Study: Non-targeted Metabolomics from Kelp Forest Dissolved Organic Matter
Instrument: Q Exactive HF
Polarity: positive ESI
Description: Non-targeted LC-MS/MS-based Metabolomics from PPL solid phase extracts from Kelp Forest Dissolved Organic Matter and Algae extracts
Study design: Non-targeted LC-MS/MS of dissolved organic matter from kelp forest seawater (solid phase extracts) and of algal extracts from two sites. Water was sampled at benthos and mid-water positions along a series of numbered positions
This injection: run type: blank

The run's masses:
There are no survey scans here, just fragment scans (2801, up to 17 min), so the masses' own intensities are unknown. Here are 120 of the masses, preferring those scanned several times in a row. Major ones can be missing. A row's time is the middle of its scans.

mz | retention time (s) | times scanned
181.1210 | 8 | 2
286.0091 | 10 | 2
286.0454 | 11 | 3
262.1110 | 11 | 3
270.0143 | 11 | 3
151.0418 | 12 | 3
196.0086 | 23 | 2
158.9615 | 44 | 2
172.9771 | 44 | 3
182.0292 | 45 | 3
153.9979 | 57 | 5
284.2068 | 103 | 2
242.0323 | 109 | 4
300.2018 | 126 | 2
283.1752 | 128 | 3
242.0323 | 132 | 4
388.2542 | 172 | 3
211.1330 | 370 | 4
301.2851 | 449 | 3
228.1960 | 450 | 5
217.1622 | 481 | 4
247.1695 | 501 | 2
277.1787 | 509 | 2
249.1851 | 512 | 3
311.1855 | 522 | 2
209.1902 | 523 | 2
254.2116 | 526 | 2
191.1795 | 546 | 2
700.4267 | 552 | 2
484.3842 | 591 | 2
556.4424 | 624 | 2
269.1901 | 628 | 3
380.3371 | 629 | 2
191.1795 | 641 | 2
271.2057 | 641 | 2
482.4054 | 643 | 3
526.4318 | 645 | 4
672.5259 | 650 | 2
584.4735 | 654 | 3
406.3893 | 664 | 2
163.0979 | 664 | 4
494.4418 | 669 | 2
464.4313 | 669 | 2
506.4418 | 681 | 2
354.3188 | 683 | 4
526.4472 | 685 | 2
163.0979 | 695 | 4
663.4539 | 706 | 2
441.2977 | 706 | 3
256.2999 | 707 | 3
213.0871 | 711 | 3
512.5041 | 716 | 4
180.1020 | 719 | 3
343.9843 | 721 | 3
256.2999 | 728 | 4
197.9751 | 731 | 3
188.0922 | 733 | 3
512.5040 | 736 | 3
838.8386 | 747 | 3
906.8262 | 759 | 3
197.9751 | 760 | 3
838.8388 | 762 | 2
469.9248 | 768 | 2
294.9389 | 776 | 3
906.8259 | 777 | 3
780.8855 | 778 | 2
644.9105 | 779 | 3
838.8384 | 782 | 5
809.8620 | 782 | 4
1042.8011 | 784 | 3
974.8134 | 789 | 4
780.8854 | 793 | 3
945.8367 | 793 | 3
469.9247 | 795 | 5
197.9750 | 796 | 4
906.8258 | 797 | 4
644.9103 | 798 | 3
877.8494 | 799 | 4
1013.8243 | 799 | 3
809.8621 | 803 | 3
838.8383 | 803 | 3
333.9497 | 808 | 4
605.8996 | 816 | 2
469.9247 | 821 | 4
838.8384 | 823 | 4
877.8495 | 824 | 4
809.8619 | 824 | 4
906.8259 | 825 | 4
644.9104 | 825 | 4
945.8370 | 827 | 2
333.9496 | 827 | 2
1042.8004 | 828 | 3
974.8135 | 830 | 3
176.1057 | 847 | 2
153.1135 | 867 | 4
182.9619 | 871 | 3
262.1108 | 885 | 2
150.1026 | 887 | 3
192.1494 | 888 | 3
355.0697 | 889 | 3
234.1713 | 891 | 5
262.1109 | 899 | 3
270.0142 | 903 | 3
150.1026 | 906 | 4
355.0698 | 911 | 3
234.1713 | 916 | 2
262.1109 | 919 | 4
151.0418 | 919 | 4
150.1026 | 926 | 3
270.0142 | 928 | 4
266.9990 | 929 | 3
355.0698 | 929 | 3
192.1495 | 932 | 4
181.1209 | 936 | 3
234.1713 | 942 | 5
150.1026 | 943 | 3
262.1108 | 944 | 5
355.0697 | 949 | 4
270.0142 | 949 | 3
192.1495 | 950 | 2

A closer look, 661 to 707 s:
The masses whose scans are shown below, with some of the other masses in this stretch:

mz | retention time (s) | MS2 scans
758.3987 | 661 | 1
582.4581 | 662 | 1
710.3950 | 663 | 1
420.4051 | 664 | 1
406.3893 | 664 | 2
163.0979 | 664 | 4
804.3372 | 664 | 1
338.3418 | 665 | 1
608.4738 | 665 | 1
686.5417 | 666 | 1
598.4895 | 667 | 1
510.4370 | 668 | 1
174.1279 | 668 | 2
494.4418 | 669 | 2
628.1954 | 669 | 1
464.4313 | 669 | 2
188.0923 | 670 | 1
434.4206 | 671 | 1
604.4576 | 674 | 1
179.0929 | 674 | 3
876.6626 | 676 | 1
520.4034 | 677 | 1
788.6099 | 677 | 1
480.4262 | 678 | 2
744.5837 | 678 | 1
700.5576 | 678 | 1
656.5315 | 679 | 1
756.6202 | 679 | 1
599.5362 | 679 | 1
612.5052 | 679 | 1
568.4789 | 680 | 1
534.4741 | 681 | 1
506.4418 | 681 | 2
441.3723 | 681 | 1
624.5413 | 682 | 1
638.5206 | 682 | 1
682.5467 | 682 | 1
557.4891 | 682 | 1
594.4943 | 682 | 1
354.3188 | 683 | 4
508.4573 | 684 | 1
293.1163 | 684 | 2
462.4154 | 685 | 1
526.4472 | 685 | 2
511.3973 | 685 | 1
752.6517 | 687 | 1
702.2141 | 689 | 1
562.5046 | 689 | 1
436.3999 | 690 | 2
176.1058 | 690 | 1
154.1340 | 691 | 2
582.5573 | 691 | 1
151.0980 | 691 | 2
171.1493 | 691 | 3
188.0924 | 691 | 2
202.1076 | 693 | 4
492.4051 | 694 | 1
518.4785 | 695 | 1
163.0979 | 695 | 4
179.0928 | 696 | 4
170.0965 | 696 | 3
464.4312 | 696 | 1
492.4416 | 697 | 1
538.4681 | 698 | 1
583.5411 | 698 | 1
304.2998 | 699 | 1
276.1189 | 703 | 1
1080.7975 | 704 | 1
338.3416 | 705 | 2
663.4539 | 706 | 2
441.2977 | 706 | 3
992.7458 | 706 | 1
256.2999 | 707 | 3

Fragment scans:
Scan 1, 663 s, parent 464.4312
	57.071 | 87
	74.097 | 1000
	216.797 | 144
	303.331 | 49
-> Small ions: 74.097 C4H12N+, 57.071 C4H9+.

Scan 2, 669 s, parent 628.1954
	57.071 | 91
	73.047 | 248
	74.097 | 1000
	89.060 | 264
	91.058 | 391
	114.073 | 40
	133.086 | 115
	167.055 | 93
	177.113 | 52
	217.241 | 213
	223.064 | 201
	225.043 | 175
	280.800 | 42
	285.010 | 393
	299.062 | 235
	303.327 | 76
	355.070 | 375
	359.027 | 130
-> Reads as siloxane background ion.

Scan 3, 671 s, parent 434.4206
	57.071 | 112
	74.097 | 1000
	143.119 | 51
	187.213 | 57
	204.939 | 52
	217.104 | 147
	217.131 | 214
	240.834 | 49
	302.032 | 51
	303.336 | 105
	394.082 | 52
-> Small ions: 74.097 C4H12N+, 57.071 C4H9+.

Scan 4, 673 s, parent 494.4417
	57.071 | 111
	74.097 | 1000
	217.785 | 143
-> Tentative composition C27H60NO6+. The call may need more than this one scan.
Peak assignments:
m/z 57.071 C4H9+

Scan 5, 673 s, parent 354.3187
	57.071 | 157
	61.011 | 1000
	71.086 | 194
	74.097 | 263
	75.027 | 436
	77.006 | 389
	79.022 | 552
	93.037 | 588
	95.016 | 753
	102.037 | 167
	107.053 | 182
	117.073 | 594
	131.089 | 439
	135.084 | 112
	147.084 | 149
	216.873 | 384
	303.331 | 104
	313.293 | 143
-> Small ions: 74.097 C4H12N+.

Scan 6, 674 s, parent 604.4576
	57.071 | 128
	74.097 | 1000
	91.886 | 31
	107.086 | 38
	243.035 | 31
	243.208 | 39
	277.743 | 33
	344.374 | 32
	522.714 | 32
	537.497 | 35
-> Tentative composition C36H62NO6+.
Peak assignments:
m/z 57.071 C4H9+

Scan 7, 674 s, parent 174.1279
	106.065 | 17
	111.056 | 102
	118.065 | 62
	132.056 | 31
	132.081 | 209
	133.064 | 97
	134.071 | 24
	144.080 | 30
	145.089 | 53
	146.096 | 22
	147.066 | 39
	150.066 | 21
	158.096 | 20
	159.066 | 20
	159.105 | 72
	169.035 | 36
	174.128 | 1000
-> [M+H]+ of C12H15N, probably 2,2,4-Trimethyl-1,2-dihydroquinoline, CC1=CC(C)(C)Nc2ccccc21.
Structure candidates for C12H15N [M+H]+, most likely first:
2,2,4-Trimethyl-1,2-dihydroquinoline, CC1=CC(C)(C)Nc2ccccc21: 0.84
other: 0.16
Peak assignments:
m/z 174.128 precursor
m/z 159.105 C11H13N+•
m/z 158.096 C11H12N+ (CH4 lost)
m/z 146.096 C10H12N+ (C2H4 lost)
m/z 145.089 C10H11N+•
m/z 132.081 C9H10N+ (C3H6 lost)
m/z 118.065 C8H8N+ (C4H8 lost)
m/z 106.065 C7H8N+ (C5H8 lost)

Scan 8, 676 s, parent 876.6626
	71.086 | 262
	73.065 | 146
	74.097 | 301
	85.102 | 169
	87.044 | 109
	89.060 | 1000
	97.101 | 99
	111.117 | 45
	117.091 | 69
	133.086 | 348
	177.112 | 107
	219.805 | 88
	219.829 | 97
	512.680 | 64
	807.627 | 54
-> Ion formula C44H94NO15+; adduct and structure open. Class: Organooxygen compounds.
Peak assignments:
m/z 177.112 C8H17O4+
m/z 133.086 C6H13O3+
m/z 117.091 C6H13O2+
m/z 111.117 C8H15+
m/z 97.101 C7H13+
m/z 89.060 C4H9O2+
m/z 87.044 C4H7O2+
m/z 85.102 C6H13+
m/z 73.065 C4H9O+
m/z 71.086 C5H11+

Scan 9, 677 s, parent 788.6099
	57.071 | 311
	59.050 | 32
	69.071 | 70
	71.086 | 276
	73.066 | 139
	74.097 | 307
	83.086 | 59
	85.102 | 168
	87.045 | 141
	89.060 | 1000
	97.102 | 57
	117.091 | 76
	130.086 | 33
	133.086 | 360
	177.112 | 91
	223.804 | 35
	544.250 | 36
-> Ion formula C40H86NO13+; adduct and structure open. Class: Organooxygen compounds.
Peak assignments:
m/z 177.112 C8H17O4+
m/z 133.086 C6H13O3+
m/z 117.091 C6H13O2+
m/z 97.102 C7H13+
m/z 89.060 C4H9O2+
m/z 87.045 C4H7O2+
m/z 85.102 C6H13+
m/z 83.086 C6H11+
m/z 73.066 C4H9O+
m/z 71.086 C5H11+
m/z 69.071 C5H9+
m/z 57.071 C4H9+

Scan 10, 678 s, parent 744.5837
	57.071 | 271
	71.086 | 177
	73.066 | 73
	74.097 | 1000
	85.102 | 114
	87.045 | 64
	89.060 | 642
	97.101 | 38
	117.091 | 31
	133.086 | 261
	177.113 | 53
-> Ion formula C38H82NO12+; adduct and structure open. Class: Organooxygen compounds.
Peak assignments:
m/z 177.113 C8H17O4+
m/z 133.086 C6H13O3+
m/z 89.060 C4H9O2+
m/z 87.045 C4H7O2+
m/z 85.102 C6H13+
m/z 73.066 C4H9O+
m/z 71.086 C5H11+
m/z 57.071 C4H9+

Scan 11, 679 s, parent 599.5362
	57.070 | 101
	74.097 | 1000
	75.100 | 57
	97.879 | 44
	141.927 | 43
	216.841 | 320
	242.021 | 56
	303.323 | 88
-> Small ions: 74.097 C4H12N+, 57.070 C4H9+.

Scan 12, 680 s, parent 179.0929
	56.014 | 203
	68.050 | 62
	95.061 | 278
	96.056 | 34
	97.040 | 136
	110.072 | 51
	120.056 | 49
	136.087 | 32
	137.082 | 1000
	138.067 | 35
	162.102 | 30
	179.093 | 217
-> Tentative composition C8H11N4O+.
Peak assignments:
m/z 179.093 precursor
m/z 137.082 C6H9N4+ (C2H2O lost)
m/z 120.056 C6H6N3+ (C2H5NO lost)
m/z 110.072 C5H8N3+ (C3H3NO lost)
m/z 97.040 C4H5N2O+ (C4H6N2 lost)
m/z 95.061 C5H7N2+ (C3H4N2O lost)
m/z 68.050 C4H6N+
m/z 56.014 C2H2NO+

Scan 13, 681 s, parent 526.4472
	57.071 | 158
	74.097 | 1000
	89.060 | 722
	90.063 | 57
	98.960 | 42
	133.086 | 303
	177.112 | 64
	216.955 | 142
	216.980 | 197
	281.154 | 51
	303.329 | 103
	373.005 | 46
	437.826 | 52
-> Tentative composition C31H60NO5+. The call may need more than this one scan.
Peak assignments:
m/z 74.097 C4H12N+
m/z 57.071 C4H9+

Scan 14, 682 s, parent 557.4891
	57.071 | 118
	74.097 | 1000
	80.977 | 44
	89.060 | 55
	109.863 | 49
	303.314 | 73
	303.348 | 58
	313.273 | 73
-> Tentative formulas, best first: C32H65N2O5+ 0.51. If C32H65N2O5+: peaks explained: 74.097 C4H12N+, 57.071 C4H9+.

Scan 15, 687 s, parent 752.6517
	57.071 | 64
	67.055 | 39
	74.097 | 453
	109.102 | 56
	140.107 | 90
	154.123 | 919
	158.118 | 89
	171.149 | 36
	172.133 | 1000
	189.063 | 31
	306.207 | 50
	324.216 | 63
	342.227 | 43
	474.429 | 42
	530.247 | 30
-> Small ions: 172.133 C9H18NO2+, 158.118 C8H16NO2+, 154.123 C9H16NO+, 140.107 C8H14NO+, 109.102 C8H13+, 74.097 C4H12N+.

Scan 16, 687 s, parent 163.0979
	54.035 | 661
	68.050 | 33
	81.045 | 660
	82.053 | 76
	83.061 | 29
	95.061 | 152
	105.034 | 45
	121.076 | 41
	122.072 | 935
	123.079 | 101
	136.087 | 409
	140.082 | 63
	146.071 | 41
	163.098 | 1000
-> Ion formula C8H11N4+; adduct and structure open.
Peak assignments:
m/z 163.098 precursor
m/z 146.071 C8H8N3+ (NH3 lost)
m/z 136.087 C7H10N3+ (HCN lost)
m/z 123.079 C6H9N3+•
m/z 122.072 C6H8N3+ (C2H3N lost)
m/z 121.076 C7H9N2+ (CH2N2 lost)
m/z 95.061 C5H7N2+ (C3H4N2 lost)
m/z 81.045 C4H5N2+ (C4H6N2 lost)
m/z 54.035 C3H4N+

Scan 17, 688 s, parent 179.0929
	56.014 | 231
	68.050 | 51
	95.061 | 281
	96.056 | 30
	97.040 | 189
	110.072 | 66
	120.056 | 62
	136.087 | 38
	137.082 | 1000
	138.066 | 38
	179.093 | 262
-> Ion formula C8H11N4O+; adduct and structure open. Class: Azoles.
Peak assignments:
m/z 179.093 precursor
m/z 137.082 C6H9N4+ (C2H2O lost)
m/z 120.056 C6H6N3+ (C2H5NO lost)
m/z 110.072 C5H8N3+ (C3H3NO lost)
m/z 97.040 C4H5N2O+ (C4H6N2 lost)
m/z 95.061 C5H7N2+ (C3H4N2O lost)
m/z 68.050 C4H6N+
m/z 56.014 C2H2NO+

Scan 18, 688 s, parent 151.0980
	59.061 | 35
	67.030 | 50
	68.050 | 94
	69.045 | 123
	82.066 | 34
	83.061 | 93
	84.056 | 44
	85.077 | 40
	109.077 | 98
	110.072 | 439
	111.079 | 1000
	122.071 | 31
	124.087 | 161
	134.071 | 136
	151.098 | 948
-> Ion formula C7H11N4+; adduct and structure open.
Peak assignments:
m/z 151.098 precursor
m/z 134.071 C7H8N3+ (NH3 lost)
m/z 124.087 C6H10N3+ (HCN lost)
m/z 110.072 C5H8N3+ (C2H3N lost)
m/z 109.077 C6H9N2+ (CH2N2 lost)
m/z 84.056 C3H6N3+ (C4H5N lost)
m/z 83.061 C4H7N2+ (C3H4N2 lost)
m/z 69.045 C3H5N2+ (C4H6N2 lost)
m/z 68.050 C4H6N+ (C3H5N3 lost)
m/z 67.030 C3H3N2+ (C4H8N2 lost)

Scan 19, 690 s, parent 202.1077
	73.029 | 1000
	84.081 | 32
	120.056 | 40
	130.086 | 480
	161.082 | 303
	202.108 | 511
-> Ion formula C9H16NO4+; adduct and structure open.
Peak assignments:
m/z 202.108 precursor
m/z 130.086 C6H12NO2+ (C3H4O2 lost)
m/z 73.029 C3H5O2+

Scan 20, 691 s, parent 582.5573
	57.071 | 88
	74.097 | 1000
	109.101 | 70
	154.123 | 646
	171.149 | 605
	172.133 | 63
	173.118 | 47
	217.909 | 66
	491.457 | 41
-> Tentative formulas, best first: C35H72N3O3+ 0.34. Small ions: 171.149 C9H19N2O+, 154.123 C9H16NO+, 109.101 C8H13+, 74.097 C4H12N+.

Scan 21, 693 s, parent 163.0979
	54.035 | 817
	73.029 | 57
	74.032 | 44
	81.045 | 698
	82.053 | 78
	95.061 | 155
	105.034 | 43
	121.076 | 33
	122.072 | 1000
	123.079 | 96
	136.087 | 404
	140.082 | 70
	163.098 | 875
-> Ion formula C8H11N4+; adduct and structure open.
Peak assignments:
m/z 163.098 precursor
m/z 136.087 C7H10N3+ (HCN lost)
m/z 122.072 C6H8N3+ (C2H3N lost)
m/z 95.061 C5H7N2+ (C3H4N2 lost)
m/z 81.045 C4H5N2+ (C4H6N2 lost)
m/z 54.035 C3H4N+

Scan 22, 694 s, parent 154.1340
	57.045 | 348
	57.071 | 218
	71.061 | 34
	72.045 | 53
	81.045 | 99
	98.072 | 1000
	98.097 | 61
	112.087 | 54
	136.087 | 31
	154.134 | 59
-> Ion C8H16N3+, likely [M+H]+ of C8H15N3; structure open.
Peak assignments:
m/z 154.134 precursor
m/z 112.087 C5H10N3+ (C3H6 lost)
m/z 98.097 C6H12N+ (C2H4N2 lost)
m/z 98.072 C4H8N3+ (C4H8 lost)
m/z 81.045 C4H5N2+ (C4H11N lost)
m/z 57.071 C4H9+ (C4H7N3 lost)
m/z 57.045 C2H5N2+ (C6H11N lost)

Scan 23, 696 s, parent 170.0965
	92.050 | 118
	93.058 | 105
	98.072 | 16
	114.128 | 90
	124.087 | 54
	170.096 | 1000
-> Ion formula C12H12N+; adduct and structure open.
Peak assignments:
m/z 170.096 precursor
m/z 93.058 C6H7N+•
m/z 92.050 C6H6N+ (C6H6 lost)

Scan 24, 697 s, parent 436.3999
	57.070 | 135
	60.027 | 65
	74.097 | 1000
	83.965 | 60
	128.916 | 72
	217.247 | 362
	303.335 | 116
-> Ion formula C24H54NO5+; adduct and structure open. This ion alone may not settle the call.
Peak assignments:
m/z 74.097 C4H12N+
m/z 57.070 C4H9+

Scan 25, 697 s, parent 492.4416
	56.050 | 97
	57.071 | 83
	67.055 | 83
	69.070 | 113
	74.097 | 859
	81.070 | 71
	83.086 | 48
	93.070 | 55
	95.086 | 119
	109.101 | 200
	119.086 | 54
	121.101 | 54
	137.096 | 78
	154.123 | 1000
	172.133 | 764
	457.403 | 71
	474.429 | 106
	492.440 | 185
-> Tentative composition C31H58NO3+.
Peak assignments:
m/z 492.440 precursor
m/z 172.133 C9H18NO2+
m/z 154.123 C9H16NO+
m/z 137.096 C9H13O+
m/z 121.101 C9H13+
m/z 119.086 C9H11+
m/z 109.101 C8H13+
m/z 95.086 C7H11+
m/z 93.070 C7H9+
m/z 83.086 C6H11+
m/z 81.070 C6H9+
m/z 74.097 C4H12N+
m/z 69.070 C5H9+
m/z 67.055 C5H7+
m/z 57.071 C4H9+
m/z 56.050 C3H6N+

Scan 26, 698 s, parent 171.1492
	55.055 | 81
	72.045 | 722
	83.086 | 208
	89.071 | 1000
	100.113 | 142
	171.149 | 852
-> Ion C9H19N2O+, likely [M+H]+ of C9H18N2O; structure open.
Structure candidates for C9H18N2O [M+H]+, most likely first:
3-Cyclohexyl-1,1-dimethylurea, CN(C)C(=O)NC1CCCCC1: 0.14
other: 0.86
Peak assignments:
m/z 171.149 precursor
m/z 100.113 C6H14N+ (C3H5NO lost)
m/z 89.071 C3H9N2O+ (C6H10 lost)
m/z 83.086 C6H11+ (C3H8N2O lost)
m/z 72.045 C3H6NO+ (C6H13N lost)
m/z 55.055 C4H7+

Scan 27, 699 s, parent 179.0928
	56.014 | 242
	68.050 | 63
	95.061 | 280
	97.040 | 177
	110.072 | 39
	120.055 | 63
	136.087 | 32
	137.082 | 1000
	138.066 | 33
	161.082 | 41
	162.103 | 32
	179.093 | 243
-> Tentative composition C8H11N4O+.
Peak assignments:
m/z 179.093 precursor
m/z 161.082 C8H9N4+ (H2O lost)
m/z 137.082 C6H9N4+ (C2H2O lost)
m/z 120.055 C6H6N3+ (C2H5NO lost)
m/z 97.040 C4H5N2O+ (C4H6N2 lost)
m/z 95.061 C5H7N2+ (C3H4N2O lost)
m/z 68.050 C4H6N+
m/z 56.014 C2H2NO+

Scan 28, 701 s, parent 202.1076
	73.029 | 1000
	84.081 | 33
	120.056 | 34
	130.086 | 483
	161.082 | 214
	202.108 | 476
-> Ion formula C9H16NO4+; adduct and structure open. Class: Carboxylic acids and derivatives.
Peak assignments:
m/z 202.108 precursor
m/z 161.082 C7H13O4+ (C2H3N lost)
m/z 130.086 C6H12NO2+ (C3H4O2 lost)
m/z 73.029 C3H5O2+

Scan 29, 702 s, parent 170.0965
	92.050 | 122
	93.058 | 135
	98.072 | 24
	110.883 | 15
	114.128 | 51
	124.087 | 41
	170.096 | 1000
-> Ion formula C12H12N+; adduct and structure open. Class: Benzene and substituted derivatives.
Peak assignments:
m/z 170.096 precursor
m/z 93.058 C6H7N+•
m/z 92.050 C6H6N+ (C6H6 lost)

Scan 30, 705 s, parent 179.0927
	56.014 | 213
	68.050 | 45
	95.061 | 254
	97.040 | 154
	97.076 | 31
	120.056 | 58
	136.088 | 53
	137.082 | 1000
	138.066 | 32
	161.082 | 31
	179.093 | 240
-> Ion formula C8H11N4O+; adduct and structure open.
Peak assignments:
m/z 179.093 precursor
m/z 137.082 C6H9N4+ (C2H2O lost)
m/z 136.088 C7H10N3+ (HNCO lost)
m/z 120.056 C6H6N3+ (C2H5NO lost)
m/z 97.040 C4H5N2O+ (C4H6N2 lost)
m/z 95.061 C5H7N2+ (C3H4N2O lost)
m/z 68.050 C4H6N+
m/z 56.014 C2H2NO+

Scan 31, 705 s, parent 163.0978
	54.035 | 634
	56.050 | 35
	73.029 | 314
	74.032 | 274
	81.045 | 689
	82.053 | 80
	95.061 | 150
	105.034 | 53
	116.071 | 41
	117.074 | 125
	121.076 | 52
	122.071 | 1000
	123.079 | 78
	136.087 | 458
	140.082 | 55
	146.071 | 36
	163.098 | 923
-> Ion formula C8H11N4+; adduct and structure open.
Peak assignments:
m/z 163.098 precursor
m/z 136.087 C7H10N3+ (HCN lost)
m/z 122.071 C6H8N3+ (C2H3N lost)
m/z 121.076 C7H9N2+ (CH2N2 lost)
m/z 95.061 C5H7N2+ (C3H4N2 lost)
m/z 81.045 C4H5N2+ (C4H6N2 lost)
m/z 54.035 C3H4N+

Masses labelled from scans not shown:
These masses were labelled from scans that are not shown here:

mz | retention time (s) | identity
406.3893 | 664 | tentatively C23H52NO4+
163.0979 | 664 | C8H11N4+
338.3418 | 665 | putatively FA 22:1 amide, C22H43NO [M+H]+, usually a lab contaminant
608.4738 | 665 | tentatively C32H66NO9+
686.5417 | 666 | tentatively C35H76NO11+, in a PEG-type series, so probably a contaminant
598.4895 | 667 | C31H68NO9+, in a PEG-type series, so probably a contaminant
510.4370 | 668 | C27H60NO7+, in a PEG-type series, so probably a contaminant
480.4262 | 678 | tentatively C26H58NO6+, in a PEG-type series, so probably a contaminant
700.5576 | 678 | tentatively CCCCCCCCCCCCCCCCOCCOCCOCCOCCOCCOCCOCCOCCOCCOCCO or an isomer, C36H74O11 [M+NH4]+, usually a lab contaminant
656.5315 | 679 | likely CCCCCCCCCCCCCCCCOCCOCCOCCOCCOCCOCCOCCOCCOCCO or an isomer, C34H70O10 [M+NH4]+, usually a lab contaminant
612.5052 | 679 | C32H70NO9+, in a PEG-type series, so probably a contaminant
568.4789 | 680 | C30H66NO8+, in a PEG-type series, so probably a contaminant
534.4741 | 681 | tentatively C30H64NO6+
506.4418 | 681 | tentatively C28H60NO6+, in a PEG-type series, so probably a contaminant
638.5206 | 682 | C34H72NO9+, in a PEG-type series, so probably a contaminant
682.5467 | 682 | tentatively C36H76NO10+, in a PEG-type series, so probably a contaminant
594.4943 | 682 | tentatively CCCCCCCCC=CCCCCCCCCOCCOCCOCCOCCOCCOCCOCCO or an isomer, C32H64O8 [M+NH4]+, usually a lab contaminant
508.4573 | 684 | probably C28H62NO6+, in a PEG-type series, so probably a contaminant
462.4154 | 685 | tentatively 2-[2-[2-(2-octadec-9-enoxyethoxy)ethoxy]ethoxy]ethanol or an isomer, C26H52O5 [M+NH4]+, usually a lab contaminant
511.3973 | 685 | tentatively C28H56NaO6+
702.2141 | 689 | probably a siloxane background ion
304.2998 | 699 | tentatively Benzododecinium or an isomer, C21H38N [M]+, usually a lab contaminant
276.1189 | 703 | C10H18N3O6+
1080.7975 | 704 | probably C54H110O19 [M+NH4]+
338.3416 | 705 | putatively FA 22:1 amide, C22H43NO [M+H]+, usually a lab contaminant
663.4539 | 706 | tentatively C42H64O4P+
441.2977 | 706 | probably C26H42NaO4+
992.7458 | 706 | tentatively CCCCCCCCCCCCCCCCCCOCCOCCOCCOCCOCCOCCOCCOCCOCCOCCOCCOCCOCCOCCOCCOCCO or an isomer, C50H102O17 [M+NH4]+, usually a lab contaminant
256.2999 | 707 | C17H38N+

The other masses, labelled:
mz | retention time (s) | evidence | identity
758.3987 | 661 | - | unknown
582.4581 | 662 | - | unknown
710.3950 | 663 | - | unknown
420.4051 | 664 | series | probably a PEG-type polymer or detergent, one of a series with steps of C2H4O
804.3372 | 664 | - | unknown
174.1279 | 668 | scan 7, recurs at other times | likely 2,2,4-Trimethyl-1,2-dihydroquinoline, C12H15N [M+H]+, usually a lab contaminant (perhaps background, or a peak's tail)
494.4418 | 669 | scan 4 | tentatively C27H60NO6+
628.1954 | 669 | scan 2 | probably a siloxane background ion
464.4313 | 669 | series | probably a PEG-type polymer or detergent, one of a series with steps of C2H4O
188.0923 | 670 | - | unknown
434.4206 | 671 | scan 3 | unknown
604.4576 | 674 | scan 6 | tentatively C36H62NO6+
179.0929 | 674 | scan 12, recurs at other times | tentatively C8H11N4O+ (perhaps background, or a peak's tail)
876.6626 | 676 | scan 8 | C44H94NO15+, in a PEG-type series, so probably a contaminant
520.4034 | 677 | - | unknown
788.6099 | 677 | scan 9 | C40H86NO13+, in a PEG-type series, so probably a contaminant
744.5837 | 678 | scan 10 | C38H82NO12+, in a PEG-type series, so probably a contaminant
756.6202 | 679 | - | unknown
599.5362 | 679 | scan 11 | unknown
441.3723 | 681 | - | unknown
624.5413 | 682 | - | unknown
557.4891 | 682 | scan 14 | unknown
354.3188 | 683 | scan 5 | unknown
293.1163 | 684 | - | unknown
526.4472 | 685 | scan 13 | tentatively C31H60NO5+
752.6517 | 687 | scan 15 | unknown
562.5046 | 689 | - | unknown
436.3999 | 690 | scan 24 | probably C24H54NO5+, in a PEG-type series, so probably a contaminant
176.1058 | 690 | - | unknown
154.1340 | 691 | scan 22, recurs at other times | probably C8H15N3 [M+H]+ (perhaps background, or a peak's tail)
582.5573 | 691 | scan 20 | unknown
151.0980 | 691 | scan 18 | C7H11N4+
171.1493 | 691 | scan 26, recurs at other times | probably C9H18N2O [M+H]+ (perhaps background, or a peak's tail)
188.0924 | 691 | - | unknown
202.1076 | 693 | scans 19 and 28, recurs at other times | C9H16NO4+ (perhaps background, or a peak's tail)
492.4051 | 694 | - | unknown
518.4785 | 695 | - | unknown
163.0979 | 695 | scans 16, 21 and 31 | C8H11N4+
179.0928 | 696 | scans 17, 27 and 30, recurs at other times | C8H11N4O+ (perhaps background, or a peak's tail)
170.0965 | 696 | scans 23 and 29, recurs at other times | C12H12N+ (perhaps background, or a peak's tail)
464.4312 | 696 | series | probably a PEG-type polymer or detergent, one of a series with steps of C2H4O
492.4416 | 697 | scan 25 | tentatively C31H58NO3+
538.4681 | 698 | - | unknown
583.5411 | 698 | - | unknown